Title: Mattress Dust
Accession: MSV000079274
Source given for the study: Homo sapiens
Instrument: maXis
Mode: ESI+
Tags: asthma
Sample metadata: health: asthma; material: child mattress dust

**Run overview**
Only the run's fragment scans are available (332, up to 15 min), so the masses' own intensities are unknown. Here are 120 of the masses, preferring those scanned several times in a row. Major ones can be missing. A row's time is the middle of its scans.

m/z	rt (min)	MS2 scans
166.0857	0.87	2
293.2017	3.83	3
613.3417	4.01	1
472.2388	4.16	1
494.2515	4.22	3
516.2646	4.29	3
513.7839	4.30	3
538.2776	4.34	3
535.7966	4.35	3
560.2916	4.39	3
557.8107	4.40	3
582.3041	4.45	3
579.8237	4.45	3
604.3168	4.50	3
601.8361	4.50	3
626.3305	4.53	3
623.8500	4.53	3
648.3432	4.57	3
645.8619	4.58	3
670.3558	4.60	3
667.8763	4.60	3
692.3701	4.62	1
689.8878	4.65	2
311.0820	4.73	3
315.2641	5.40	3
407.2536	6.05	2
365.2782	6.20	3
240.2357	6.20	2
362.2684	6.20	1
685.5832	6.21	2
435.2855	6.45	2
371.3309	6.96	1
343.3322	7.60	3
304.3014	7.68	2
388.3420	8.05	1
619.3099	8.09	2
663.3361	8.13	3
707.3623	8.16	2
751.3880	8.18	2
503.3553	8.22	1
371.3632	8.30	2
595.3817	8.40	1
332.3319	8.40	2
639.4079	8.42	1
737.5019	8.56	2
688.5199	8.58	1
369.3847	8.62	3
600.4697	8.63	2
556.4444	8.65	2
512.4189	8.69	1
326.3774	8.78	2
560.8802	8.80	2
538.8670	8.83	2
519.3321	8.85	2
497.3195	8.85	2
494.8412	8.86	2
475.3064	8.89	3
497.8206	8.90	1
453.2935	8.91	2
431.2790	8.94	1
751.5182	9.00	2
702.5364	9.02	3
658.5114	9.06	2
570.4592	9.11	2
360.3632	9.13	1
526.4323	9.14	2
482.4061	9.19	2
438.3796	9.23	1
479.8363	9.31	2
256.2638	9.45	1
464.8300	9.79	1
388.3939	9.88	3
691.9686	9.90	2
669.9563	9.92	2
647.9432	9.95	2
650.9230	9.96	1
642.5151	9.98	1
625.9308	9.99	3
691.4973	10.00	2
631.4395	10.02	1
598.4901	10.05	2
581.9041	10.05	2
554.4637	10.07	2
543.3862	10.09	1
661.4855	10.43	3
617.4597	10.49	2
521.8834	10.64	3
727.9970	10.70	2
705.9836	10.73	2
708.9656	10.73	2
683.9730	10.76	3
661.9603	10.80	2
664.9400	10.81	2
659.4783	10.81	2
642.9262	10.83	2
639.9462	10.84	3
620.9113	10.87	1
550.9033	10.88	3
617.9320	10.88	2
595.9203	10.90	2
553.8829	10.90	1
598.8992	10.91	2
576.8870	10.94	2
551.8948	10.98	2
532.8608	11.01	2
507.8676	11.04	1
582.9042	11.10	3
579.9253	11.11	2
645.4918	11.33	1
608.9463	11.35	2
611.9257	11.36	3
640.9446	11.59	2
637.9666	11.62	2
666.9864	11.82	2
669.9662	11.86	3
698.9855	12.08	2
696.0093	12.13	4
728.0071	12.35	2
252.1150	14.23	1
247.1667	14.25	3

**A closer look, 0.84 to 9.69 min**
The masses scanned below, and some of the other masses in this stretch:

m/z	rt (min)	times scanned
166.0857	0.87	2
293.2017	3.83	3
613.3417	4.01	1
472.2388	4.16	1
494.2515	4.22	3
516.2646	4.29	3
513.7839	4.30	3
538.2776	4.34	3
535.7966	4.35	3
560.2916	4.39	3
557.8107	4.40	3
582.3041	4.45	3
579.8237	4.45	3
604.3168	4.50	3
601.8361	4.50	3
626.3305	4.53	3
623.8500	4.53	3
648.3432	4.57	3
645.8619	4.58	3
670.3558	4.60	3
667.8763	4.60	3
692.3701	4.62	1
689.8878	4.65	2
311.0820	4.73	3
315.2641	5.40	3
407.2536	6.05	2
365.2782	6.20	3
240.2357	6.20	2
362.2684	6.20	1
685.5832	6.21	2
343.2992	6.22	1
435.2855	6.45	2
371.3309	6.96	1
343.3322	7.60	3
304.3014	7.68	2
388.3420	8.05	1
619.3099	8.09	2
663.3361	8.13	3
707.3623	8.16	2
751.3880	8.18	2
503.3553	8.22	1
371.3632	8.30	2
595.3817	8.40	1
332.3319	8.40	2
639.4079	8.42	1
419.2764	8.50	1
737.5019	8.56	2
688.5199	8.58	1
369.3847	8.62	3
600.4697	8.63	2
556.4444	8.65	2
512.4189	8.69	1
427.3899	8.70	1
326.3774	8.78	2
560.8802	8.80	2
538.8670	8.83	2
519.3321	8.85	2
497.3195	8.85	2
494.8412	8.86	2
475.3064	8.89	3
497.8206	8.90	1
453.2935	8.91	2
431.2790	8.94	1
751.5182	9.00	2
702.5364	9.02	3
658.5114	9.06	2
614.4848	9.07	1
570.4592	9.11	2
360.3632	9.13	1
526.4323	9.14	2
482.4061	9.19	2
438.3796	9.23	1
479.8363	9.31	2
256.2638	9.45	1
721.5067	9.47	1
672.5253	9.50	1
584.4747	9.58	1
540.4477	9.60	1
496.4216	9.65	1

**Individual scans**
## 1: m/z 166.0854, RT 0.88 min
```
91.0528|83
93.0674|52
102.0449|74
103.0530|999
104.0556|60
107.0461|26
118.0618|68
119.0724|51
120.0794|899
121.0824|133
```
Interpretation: Tentatively Phenylalanine, NC(Cc1ccccc1)C(=O)O (C9H11NO2, [M+H]+).
Candidates for C9H11NO2 [M+H]+, with the chance of each: 67% Phenylalanine, NC(Cc1ccccc1)C(=O)O; 33% something else
Annotated peaks: 91.0528 C7H7+ loss of C2H5NO2; 103.0530 C8H7+ loss of CH5NO2; 120.0794 C8H10N+ loss of CH2O2

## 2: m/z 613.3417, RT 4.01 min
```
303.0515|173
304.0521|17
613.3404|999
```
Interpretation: Ion formula C26H54NaO14+; adduct and structure open. This ion alone may not settle the call.

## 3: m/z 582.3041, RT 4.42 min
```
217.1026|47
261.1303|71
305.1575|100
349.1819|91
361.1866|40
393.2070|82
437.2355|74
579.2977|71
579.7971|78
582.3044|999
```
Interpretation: Tentative formulas, best first: C33H44NO8+, score 0.10. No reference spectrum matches.

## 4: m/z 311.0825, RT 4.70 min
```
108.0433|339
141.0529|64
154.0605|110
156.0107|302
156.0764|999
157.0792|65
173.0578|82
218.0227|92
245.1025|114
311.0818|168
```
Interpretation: [M+H]+ of C12H14N4O4S, probably Sulfadimethoxine, COc1cc(NS(=O)(=O)c2ccc(N)cc2)nc(OC)n1. Likely class: Benzene and substituted derivatives.
Candidates for C12H14N4O4S [M+H]+, with the chance of each: 79% Sulfadimethoxine, COc1cc(NS(=O)(=O)c2ccc(N)cc2)nc(OC)n1; 9% sulphamoprine, COc1cc(OC)nc(NS(=O)(=O)c2ccc(N)cc2)n1; 5% Sulfadoxine, COc1ncnc(NS(=O)(=O)c2ccc(N)cc2)c1OC; 7% something else
Annotated peaks: 108.0433 C6H6NO+; 154.0605 C6H8N3O2+ loss of C6H7NO2S; 156.0107 C6H6NO2S+ loss of C6H9N3O2; 156.0764 C6H10N3O2+ loss of C6H5NO2S; 218.0227 C6H8N3O4S+ loss of C6H7N; 245.1025 C12H13N4O2+ loss of H2O2S; 311.0818 precursor

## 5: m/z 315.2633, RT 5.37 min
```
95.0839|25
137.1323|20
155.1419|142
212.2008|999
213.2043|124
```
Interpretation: Tentatively 2-[3-(decanoylamino)propyl-dimethylazaniumyl]acetate, CCCCCCCCCC(=O)NCCC[N+](C)(C)CC(=O)[O-] (C17H34N2O3, [M+H]+).
Candidates for C17H34N2O3 [M+H]+, with the chance of each: 54% 2-[3-(decanoylamino)propyl-dimethylazaniumyl]acetate, CCCCCCCCCC(=O)NCCC[N+](C)(C)CC(=O)[O-]; 46% something else
Annotated peaks: 155.1419 C10H19O+ loss of C7H16N2O2; 212.2008 C13H26NO+ loss of C4H9NO2

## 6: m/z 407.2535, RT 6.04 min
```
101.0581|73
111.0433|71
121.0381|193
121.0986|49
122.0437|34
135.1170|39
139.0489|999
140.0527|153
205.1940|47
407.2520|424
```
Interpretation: Ion formula probably C22H35N2O5+.
Annotated peaks: 101.0581 C5H9O2+; 111.0433 C6H7O2+; 121.0381 C6H5N2O+; 121.0986 C4H13N2O2+; 139.0489 C6H7N2O2+; 205.1940 C15H25+; 407.2520 precursor

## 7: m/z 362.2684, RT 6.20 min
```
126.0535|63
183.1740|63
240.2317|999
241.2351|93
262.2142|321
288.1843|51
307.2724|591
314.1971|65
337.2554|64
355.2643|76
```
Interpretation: Ion formula probably C20H37NNaO3+. This ion alone may not settle the call.
Annotated peaks: 183.1740 C12H23O+ loss of C8H14NNaO2; 240.2317 C15H30NO+ loss of C5H7NaO2

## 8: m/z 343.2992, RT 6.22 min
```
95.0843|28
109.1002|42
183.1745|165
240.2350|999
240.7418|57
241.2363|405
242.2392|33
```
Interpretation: Ion formula C19H39N2O3+; adduct and structure open. This ion alone may not settle the call. Much of the strong signal is not assigned to this ion.

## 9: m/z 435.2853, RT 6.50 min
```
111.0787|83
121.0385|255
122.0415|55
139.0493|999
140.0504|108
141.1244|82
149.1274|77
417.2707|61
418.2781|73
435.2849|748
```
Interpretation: Ion C24H39N2O5+, likely [M+H]+ of C24H38N2O5; structure open.
Candidates for C24H38N2O5 [M+H]+, with the chance of each: 11% O=C(O)CCCCCCCCCCCCCCCCC(=O)Nc1ncccc1C(=O)O (in silico); 89% something else
Annotated peaks: 111.0787 C7H11O+; 121.0385 C6H5N2O+; 139.0493 C6H7N2O2+; 149.1274 C6H17N2O2+; 417.2707 C24H37N2O4+ loss of H2O; 435.2849 precursor

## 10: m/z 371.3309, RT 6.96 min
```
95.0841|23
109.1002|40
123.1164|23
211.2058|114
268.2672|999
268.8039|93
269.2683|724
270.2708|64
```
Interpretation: Ion formula probably C21H43N2O3+. Much of the strong signal is not assigned to this ion.

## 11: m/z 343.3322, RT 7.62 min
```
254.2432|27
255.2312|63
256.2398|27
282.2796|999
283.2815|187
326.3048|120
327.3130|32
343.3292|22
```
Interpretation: Ion C20H43N2O2+, likely [M+H]+ of C20H42N2O2; structure open.
Annotated peaks: 255.2312 C16H31O2+ loss of C4H12N2; 282.2796 C18H36NO+ loss of C2H7NO; 326.3048 C20H40NO2+ loss of NH3; 343.3292 precursor

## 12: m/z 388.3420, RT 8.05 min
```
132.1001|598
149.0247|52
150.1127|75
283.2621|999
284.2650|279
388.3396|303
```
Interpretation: Likely 2-[bis(2-hydroxyethyl)amino]ethyl hexadecanoate, CCCCCCCCCCCCCCCC(=O)OCCN(CCO)CCO or a close isomer (C22H45NO4, [M+H]+).
Annotated peaks: 132.1001 C6H14NO2+; 150.1127 C6H16NO3+; 283.2621 C18H35O2+ loss of C4H11NO2; 388.3396 precursor

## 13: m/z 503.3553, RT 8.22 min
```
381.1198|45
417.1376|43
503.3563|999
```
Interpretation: Ion formula probably C27H51O8+. This ion alone may not settle the call.

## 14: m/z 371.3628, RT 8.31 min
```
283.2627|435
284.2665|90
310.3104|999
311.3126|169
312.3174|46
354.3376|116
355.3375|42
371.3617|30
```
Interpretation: Ion C22H47N2O2+, likely [M+H]+ of C22H46N2O2; structure open.
Annotated peaks: 283.2627 C18H35O2+ loss of C4H12N2; 310.3104 C20H40NO+ loss of C2H7NO; 354.3376 C22H44NO2+ loss of NH3; 371.3617 precursor

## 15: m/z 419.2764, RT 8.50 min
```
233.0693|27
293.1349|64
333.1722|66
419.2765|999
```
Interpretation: Ion formula probably C23H40NaO5+.

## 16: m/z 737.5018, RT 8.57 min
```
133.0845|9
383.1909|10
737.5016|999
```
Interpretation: Tentatively CCCCCCCCCCCCOCCOCCOCCOCCOCCOCCOCCOCCOCCOCCOCCOCCO or a related isomer (C36H74O13, [M+Na]+). A better scan would help confirm this.
Annotated peaks: 133.0845 C6H13O3+; 383.1909 C16H31O10+; 737.5016 precursor

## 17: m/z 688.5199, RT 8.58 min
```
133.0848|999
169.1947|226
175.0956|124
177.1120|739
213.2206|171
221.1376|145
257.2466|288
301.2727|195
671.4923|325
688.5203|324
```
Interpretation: Tentatively CCCCCCCCCCCCOCCOCCOCCOCCOCCOCCOCCOCCOCCOCCOCCO or a related isomer (C34H70O12, [M+NH4]+). Likely class: Organooxygen compounds.
Annotated peaks: 133.0848 C6H13O3+; 169.1947 C12H25+; 175.0956 C8H15O4+; 213.2206 C14H29O+; 221.1376 C10H21O5+; 257.2466 C16H33O2+; 301.2727 C18H37O3+; 671.4923 C34H71O12+ loss of NH3; 688.5203 precursor

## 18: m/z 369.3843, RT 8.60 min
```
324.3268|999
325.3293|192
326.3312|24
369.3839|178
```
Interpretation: Likely Stearamidopropyl dimethylamine, CCCCCCCCCCCCCCCCCC(=O)NCCCN(C)C or a close isomer (C23H48N2O, [M+H]+). Likely class: Fatty Acyls.
Annotated peaks: 324.3268 C21H42NO+ loss of C2H7N; 369.3839 precursor

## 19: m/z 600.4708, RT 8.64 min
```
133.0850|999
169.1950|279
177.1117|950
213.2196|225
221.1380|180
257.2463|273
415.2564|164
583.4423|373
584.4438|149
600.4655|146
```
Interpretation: Tentatively Polidocanol, CCCCCCCCCCCCOCCOCCOCCOCCOCCOCCOCCOCCOCCO or a related isomer (C30H62O10, [M+NH4]+). Likely class: Organooxygen compounds.
Annotated peaks: 133.0850 C6H13O3+; 169.1950 C12H25+; 213.2196 C14H29O+; 221.1380 C10H21O5+; 257.2463 C16H33O2+; 415.2564 C18H39O10+ loss of C12H27N; 583.4423 C30H63O10+ loss of NH3; 600.4655 precursor

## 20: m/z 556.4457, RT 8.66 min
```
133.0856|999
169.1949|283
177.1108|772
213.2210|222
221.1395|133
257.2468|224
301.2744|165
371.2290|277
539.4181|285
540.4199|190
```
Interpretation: Tentatively Octaethylene glycol monododecyl ether, CCCCCCCCCCCCOCCOCCOCCOCCOCCOCCOCCOCCO or a related isomer (C28H58O9, [M+NH4]+). Likely class: Organooxygen compounds.
Annotated peaks: 133.0856 C6H13O3+; 169.1949 C12H25+; 213.2210 C14H29O+; 221.1395 C10H21O5+; 257.2468 C16H33O2+; 301.2744 C18H37O3+; 371.2290 C16H35O9+ loss of C12H27N; 539.4181 C28H59O9+ loss of NH3

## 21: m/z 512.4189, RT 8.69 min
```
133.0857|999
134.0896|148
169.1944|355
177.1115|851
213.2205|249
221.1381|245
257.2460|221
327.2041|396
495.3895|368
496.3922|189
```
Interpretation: Tentatively Dodecylheptaglycol, CCCCCCCCCCCCOCCOCCOCCOCCOCCOCCOCCO or a related isomer (C26H54O8, [M+NH4]+). Likely class: Organooxygen compounds.
Annotated peaks: 133.0857 C6H13O3+; 169.1944 C12H25+; 213.2205 C14H29O+; 221.1381 C10H21O5+; 257.2460 C16H33O2+; 327.2041 C14H31O8+ loss of C12H27N; 495.3895 C26H55O8+ loss of NH3

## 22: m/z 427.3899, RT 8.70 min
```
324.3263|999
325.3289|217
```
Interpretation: Tentatively carboxymethyl-dimethyl-[3-(octadecanoylamino)propyl]azanium, CCCCCCCCCCCCCCCCCC(=O)NCCC[N+](C)(C)CC(=O)[O-] or a related isomer (C25H50N2O3, [M+H]+).
Annotated peaks: 324.3263 C21H42NO+ loss of C4H9NO2

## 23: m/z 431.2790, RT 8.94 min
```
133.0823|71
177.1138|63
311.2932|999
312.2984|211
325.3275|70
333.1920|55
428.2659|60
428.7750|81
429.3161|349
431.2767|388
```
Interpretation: Ion formula C26H39O5+; adduct and structure open. A better scan would help confirm this.

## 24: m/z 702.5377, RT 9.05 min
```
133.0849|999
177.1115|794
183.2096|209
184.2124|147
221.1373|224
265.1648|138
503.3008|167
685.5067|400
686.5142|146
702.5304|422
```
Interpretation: Ion C35H76NO12+, likely [M+NH4]+ of C35H72O12; structure open. Likely class: Organooxygen compounds.
Candidates for C35H72O12 [M+NH4]+, with the chance of each: 32% CCCCCCCCCCCCCOCCOCCOCCOCCOCCOCCOCCOCCOCCOCCOCCO; 4% CC(C)CCCCCCCCCCOCCOCCOCCOCCOCCOCCOCCOCCOCCOCCOCCO; 64% something else
Annotated peaks: 133.0849 C6H13O3+; 183.2096 C13H27+; 221.1373 C10H21O5+; 265.1648 C12H25O6+; 503.3008 C22H47O12+ loss of C13H29N; 685.5067 C35H73O12+ loss of NH3; 702.5304 precursor

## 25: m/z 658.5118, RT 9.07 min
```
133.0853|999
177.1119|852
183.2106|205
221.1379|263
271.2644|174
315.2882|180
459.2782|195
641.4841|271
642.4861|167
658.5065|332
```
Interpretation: Tentatively C13-Alcohol-10-ethoxylate, CCCCCCCCCCCCCOCCOCCOCCOCCOCCOCCOCCOCCOCCOCCO or a related isomer (C33H68O11, [M+NH4]+). Likely class: Organooxygen compounds.
Candidates for C33H68O11 [M+NH4]+, with the chance of each: 41% C13-Alcohol-10-ethoxylate, CCCCCCCCCCCCCOCCOCCOCCOCCOCCOCCOCCOCCOCCOCCO; 4% CC(C)CCCCCCCCCCOCCOCCOCCOCCOCCOCCOCCOCCOCCOCCO; 55% something else
Annotated peaks: 133.0853 C6H13O3+; 183.2106 C13H27+; 221.1379 C10H21O5+; 271.2644 C17H35O2+; 315.2882 C19H39O3+; 459.2782 C20H43O11+ loss of C13H29N; 641.4841 C33H69O11+ loss of NH3; 658.5065 precursor

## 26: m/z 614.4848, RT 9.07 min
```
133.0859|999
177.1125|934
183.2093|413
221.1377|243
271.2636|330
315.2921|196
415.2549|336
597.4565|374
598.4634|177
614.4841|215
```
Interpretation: Tentatively CCCCCCCCCCCCCOCCOCCOCCOCCOCCOCCOCCOCCOCCO or a related isomer (C31H64O10, [M+NH4]+). Likely class: Organooxygen compounds.
Candidates for C31H64O10 [M+NH4]+, with the chance of each: 37% CCCCCCCCCCCCCOCCOCCOCCOCCOCCOCCOCCOCCOCCO; 6% CC(C)CCCCCCCCCCOCCOCCOCCOCCOCCOCCOCCOCCOCCO; 4% CCCCCCCCCCC(C)COCCOCCOCCOCCOCCOCCOCCOCCOCCO; 53% something else
Annotated peaks: 133.0859 C6H13O3+; 183.2093 C13H27+; 221.1377 C10H21O5+; 271.2636 C17H35O2+; 415.2549 C18H39O10+ loss of C13H29N; 597.4565 C31H65O10+ loss of NH3; 614.4841 precursor

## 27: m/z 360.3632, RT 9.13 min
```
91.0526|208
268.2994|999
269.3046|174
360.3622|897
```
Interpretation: Likely Cetalkonium, CCCCCCCCCCCCCCCC[N+](C)(C)Cc1ccccc1 or a close isomer (C25H46N, [M]+).
Annotated peaks: 91.0526 C7H7+; 268.2994 C18H38N+ loss of C7H8; 360.3622 precursor

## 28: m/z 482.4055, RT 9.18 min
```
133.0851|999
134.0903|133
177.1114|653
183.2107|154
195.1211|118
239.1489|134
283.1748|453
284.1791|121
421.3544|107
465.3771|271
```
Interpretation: Ion C25H56NO7+, likely [M+NH4]+ of C25H52O7; structure open.
Candidates for C25H52O7 [M+NH4]+, with the chance of each: 24% CCCCCCCCCCCCCOCCOCCOCCOCCOCCOCCO; 8% CCCCCCCCCCCC(C)OCCOCCOCCOCCOCCOCCO (in silico); 68% something else
Annotated peaks: 183.2107 C13H27+; 195.1211 C8H19O5+; 239.1489 C10H23O6+; 283.1748 C12H27O7+ loss of C13H29N; 421.3544 C23H49O6+ loss of C2H7NO; 465.3771 C25H53O7+ loss of NH3

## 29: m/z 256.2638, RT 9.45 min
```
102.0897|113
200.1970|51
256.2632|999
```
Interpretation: Ion C16H34NO+, likely [M+H]+ of C16H33NO; structure open. Likely class: Fatty Acyls. A better scan would help confirm this.
Candidates for C16H33NO [M+H]+, with the chance of each: 11% N-methylpentadecanamide, CCCCCCCCCCCCCCC(=O)NC; 10% N,N-dimethyltetradecanamide, CCCCCCCCCCCCCC(=O)N(C)C; 79% something else
Annotated peaks: 102.0897 C5H12NO+ loss of C11H22; 256.2632 precursor

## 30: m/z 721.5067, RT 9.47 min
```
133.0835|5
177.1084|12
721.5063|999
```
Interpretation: Ion formula C36H74NaO12+; adduct and structure open. This ion alone may not settle the call.

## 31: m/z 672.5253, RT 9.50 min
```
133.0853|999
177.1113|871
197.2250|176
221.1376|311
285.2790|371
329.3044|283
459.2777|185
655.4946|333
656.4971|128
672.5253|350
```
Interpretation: Tentatively CCCCCCCCCCCCCCOCCOCCOCCOCCOCCOCCOCCOCCOCCOCCO or a related isomer (C34H70O11, [M+NH4]+). Likely class: Organooxygen compounds.
Annotated peaks: 133.0853 C6H13O3+; 197.2250 C14H29+; 221.1376 C10H21O5+; 285.2790 C18H37O2+; 329.3044 C20H41O3+; 459.2777 C20H43O11+; 655.4946 C34H71O11+ loss of NH3; 672.5253 precursor

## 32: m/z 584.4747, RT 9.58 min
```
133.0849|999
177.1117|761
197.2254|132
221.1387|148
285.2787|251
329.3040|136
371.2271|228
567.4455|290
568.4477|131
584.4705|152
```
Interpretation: Tentatively CCCCCCCCCCCCCCOCCOCCOCCOCCOCCOCCOCCOCCO or a related isomer (C30H62O9, [M+NH4]+). Likely class: Organooxygen compounds.
Annotated peaks: 133.0849 C6H13O3+; 197.2254 C14H29+; 221.1387 C10H21O5+; 285.2787 C18H37O2+; 371.2271 C16H35O9+; 567.4455 C30H63O9+ loss of NH3; 584.4705 precursor

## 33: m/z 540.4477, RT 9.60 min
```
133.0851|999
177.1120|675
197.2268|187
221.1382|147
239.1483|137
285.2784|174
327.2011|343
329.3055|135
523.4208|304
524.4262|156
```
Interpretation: Ion C28H62NO8+, likely [M+NH4]+ of C28H58O8; structure open. Likely class: Organooxygen compounds. A better scan would help confirm this.
Candidates for C28H58O8 [M+NH4]+, with the chance of each: 36% CCCCCCCCCCCCCCOCCOCCOCCOCCOCCOCCOCCO; 64% something else
Annotated peaks: 197.2268 C14H29+; 239.1483 C10H23O6+; 285.2784 C18H37O2+; 327.2011 C14H31O8+; 523.4208 C28H59O8+ loss of NH3

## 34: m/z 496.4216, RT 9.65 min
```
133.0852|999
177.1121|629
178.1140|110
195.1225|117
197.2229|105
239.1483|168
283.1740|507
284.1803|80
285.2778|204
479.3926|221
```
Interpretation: Ion C26H58NO7+, likely [M+NH4]+ of C26H54O7; structure open. Likely class: Organooxygen compounds. A better scan would help confirm this.
Candidates for C26H54O7 [M+NH4]+, with the chance of each: 42% 3,6,9,12,15,18-Hexaoxadotriacontan-1-ol, CCCCCCCCCCCCCCOCCOCCOCCOCCOCCOCCO; 58% something else
Annotated peaks: 195.1225 C8H19O5+; 239.1483 C10H23O6+; 283.1740 C12H27O7+; 479.3926 C26H55O7+ loss of NH3

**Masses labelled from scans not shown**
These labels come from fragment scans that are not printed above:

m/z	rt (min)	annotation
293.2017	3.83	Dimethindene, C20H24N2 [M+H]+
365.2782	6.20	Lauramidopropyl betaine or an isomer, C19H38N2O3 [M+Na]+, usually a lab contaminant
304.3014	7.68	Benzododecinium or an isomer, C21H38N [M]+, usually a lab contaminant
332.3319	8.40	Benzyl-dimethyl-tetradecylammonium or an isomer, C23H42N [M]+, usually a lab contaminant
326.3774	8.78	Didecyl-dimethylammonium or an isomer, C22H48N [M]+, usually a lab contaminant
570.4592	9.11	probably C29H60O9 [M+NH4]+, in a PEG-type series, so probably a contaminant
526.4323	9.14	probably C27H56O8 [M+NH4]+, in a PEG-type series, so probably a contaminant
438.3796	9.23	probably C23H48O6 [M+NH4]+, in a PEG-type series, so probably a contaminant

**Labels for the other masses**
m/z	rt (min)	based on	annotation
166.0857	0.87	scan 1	tentatively Phenylalanine, C9H11NO2 [M+H]+
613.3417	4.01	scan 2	probably C26H54NaO14+
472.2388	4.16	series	probably a PEG-type polymer or detergent, in a series 44.026 Da apart in neutral mass
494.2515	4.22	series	probably a PEG-type polymer or detergent, in a series 44.026 Da apart in neutral mass
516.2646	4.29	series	probably a PEG-type polymer or detergent, in a series 44.026 Da apart in neutral mass
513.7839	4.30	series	probably a PEG-type polymer or detergent, in a series 44.026 Da apart in neutral mass
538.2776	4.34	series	probably a PEG-type polymer or detergent, in a series 44.026 Da apart in neutral mass
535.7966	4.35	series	probably a PEG-type polymer or detergent, in a series 44.026 Da apart in neutral mass
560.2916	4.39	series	probably a PEG-type polymer or detergent, in a series 44.026 Da apart in neutral mass
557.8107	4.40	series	probably a PEG-type polymer or detergent, in a series 44.026 Da apart in neutral mass
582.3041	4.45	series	probably a PEG-type polymer or detergent, in a series 44.026 Da apart in neutral mass
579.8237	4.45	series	probably a PEG-type polymer or detergent, in a series 44.026 Da apart in neutral mass
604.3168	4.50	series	probably a PEG-type polymer or detergent, in a series 44.026 Da apart in neutral mass
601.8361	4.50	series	probably a PEG-type polymer or detergent, in a series 44.026 Da apart in neutral mass
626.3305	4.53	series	probably a PEG-type polymer or detergent, in a series 44.026 Da apart in neutral mass
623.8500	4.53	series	probably a PEG-type polymer or detergent, in a series 44.026 Da apart in neutral mass
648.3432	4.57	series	probably a PEG-type polymer or detergent, in a series 44.026 Da apart in neutral mass
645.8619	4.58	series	probably a PEG-type polymer or detergent, in a series 44.026 Da apart in neutral mass
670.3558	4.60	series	probably a PEG-type polymer or detergent, in a series 44.026 Da apart in neutral mass
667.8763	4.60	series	probably a PEG-type polymer or detergent, in a series 44.026 Da apart in neutral mass
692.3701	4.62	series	probably a PEG-type polymer or detergent, in a series 44.026 Da apart in neutral mass
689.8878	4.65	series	probably a PEG-type polymer or detergent, in a series 44.026 Da apart in neutral mass
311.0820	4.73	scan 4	likely Sulfadimethoxine, C12H14N4O4S [M+H]+, often an added standard
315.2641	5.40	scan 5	tentatively 2-[3-(decanoylamino)propyl-dimethylazaniumyl]acetate, C17H34N2O3 [M+H]+, usually a lab contaminant
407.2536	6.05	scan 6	tentatively C22H35N2O5+
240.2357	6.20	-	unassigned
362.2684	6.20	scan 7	tentatively C20H37NNaO3+
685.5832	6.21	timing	probably [2M+H]+ of the molecule that gives 365.2782 (Lauramidopropyl betaine or an isomer), usually a lab contaminant
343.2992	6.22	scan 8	probably C19H39N2O3+ (the spectrum may be mixed)
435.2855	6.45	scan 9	probably C24H38N2O5 [M+H]+
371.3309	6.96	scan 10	tentatively C21H43N2O3+ (the spectrum may be mixed)
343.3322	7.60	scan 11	probably C20H42N2O2 [M+H]+
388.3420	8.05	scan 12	likely 2-[bis(2-hydroxyethyl)amino]ethyl hexadecanoate or an isomer, C22H45NO4 [M+H]+, usually a lab contaminant
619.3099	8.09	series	probably a PEG-type polymer or detergent, in a series 44.026 Da apart in neutral mass
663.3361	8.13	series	probably a PEG-type polymer or detergent, in a series 44.026 Da apart in neutral mass
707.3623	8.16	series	probably a PEG-type polymer or detergent, in a series 44.026 Da apart in neutral mass
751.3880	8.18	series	probably a PEG-type polymer or detergent, in a series 44.026 Da apart in neutral mass
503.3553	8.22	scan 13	tentatively C27H51O8+
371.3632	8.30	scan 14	probably C22H46N2O2 [M+H]+
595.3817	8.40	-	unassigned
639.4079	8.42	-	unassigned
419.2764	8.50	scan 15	tentatively C23H40NaO5+
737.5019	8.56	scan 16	tentatively CCCCCCCCCCCCOCCOCCOCCOCCOCCOCCOCCOCCOCCOCCOCCOCCO or an isomer, C36H74O13 [M+Na]+, usually a lab contaminant
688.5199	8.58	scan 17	tentatively CCCCCCCCCCCCOCCOCCOCCOCCOCCOCCOCCOCCOCCOCCOCCO or an isomer, C34H70O12 [M+NH4]+, usually a lab contaminant
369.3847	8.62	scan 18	likely Stearamidopropyl dimethylamine or an isomer, C23H48N2O [M+H]+, usually a lab contaminant
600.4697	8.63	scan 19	tentatively Polidocanol or an isomer, C30H62O10 [M+NH4]+, usually a lab contaminant
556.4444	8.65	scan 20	tentatively Octaethylene glycol monododecyl ether or an isomer, C28H58O9 [M+NH4]+, usually a lab contaminant
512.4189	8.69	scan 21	tentatively Dodecylheptaglycol or an isomer, C26H54O8 [M+NH4]+, usually a lab contaminant
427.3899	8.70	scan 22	tentatively carboxymethyl-dimethyl-[3-(octadecanoylamino)propyl]azanium or an isomer, C25H50N2O3 [M+H]+, usually a lab contaminant
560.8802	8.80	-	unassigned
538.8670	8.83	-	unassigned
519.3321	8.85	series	probably a PEG-type polymer or detergent, in a series 44.026 Da apart in neutral mass
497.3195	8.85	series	probably a PEG-type polymer or detergent, in a series 44.026 Da apart in neutral mass
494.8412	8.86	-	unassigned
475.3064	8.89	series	probably a PEG-type polymer or detergent, in a series 44.026 Da apart in neutral mass
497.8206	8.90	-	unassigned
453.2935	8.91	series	probably a PEG-type polymer or detergent, in a series 44.026 Da apart in neutral mass
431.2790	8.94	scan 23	probably C26H39O5+, in a PEG-type series, so probably a contaminant
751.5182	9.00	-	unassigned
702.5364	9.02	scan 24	probably C35H72O12 [M+NH4]+, in a PEG-type series, so probably a contaminant
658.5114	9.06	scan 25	tentatively C13-Alcohol-10-ethoxylate or an isomer, C33H68O11 [M+NH4]+, usually a lab contaminant
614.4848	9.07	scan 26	tentatively CCCCCCCCCCCCCOCCOCCOCCOCCOCCOCCOCCOCCOCCO or an isomer, C31H64O10 [M+NH4]+, usually a lab contaminant
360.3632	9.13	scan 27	likely Cetalkonium or an isomer, C25H46N [M]+, usually a lab contaminant
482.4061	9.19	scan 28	probably C25H52O7 [M+NH4]+, in a PEG-type series, so probably a contaminant
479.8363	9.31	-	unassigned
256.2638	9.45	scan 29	probably C16H33NO [M+H]+
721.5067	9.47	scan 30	probably C36H74NaO12+
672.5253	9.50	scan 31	tentatively CCCCCCCCCCCCCCOCCOCCOCCOCCOCCOCCOCCOCCOCCOCCO or an isomer, C34H70O11 [M+NH4]+, usually a lab contaminant
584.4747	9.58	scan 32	tentatively CCCCCCCCCCCCCCOCCOCCOCCOCCOCCOCCOCCOCCO or an isomer, C30H62O9 [M+NH4]+, usually a lab contaminant
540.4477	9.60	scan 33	probably C28H58O8 [M+NH4]+, in a PEG-type series, so probably a contaminant
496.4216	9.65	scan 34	probably C26H54O7 [M+NH4]+, in a PEG-type series, so probably a contaminant

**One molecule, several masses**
- At 6.20 min, 2 masses probably come from one molecule, Lauramidopropyl betaine or an isomer (C19H38N2O3), usually a lab contaminant: 365.2782 [M+Na]+ and 685.5832 [2M+H]+.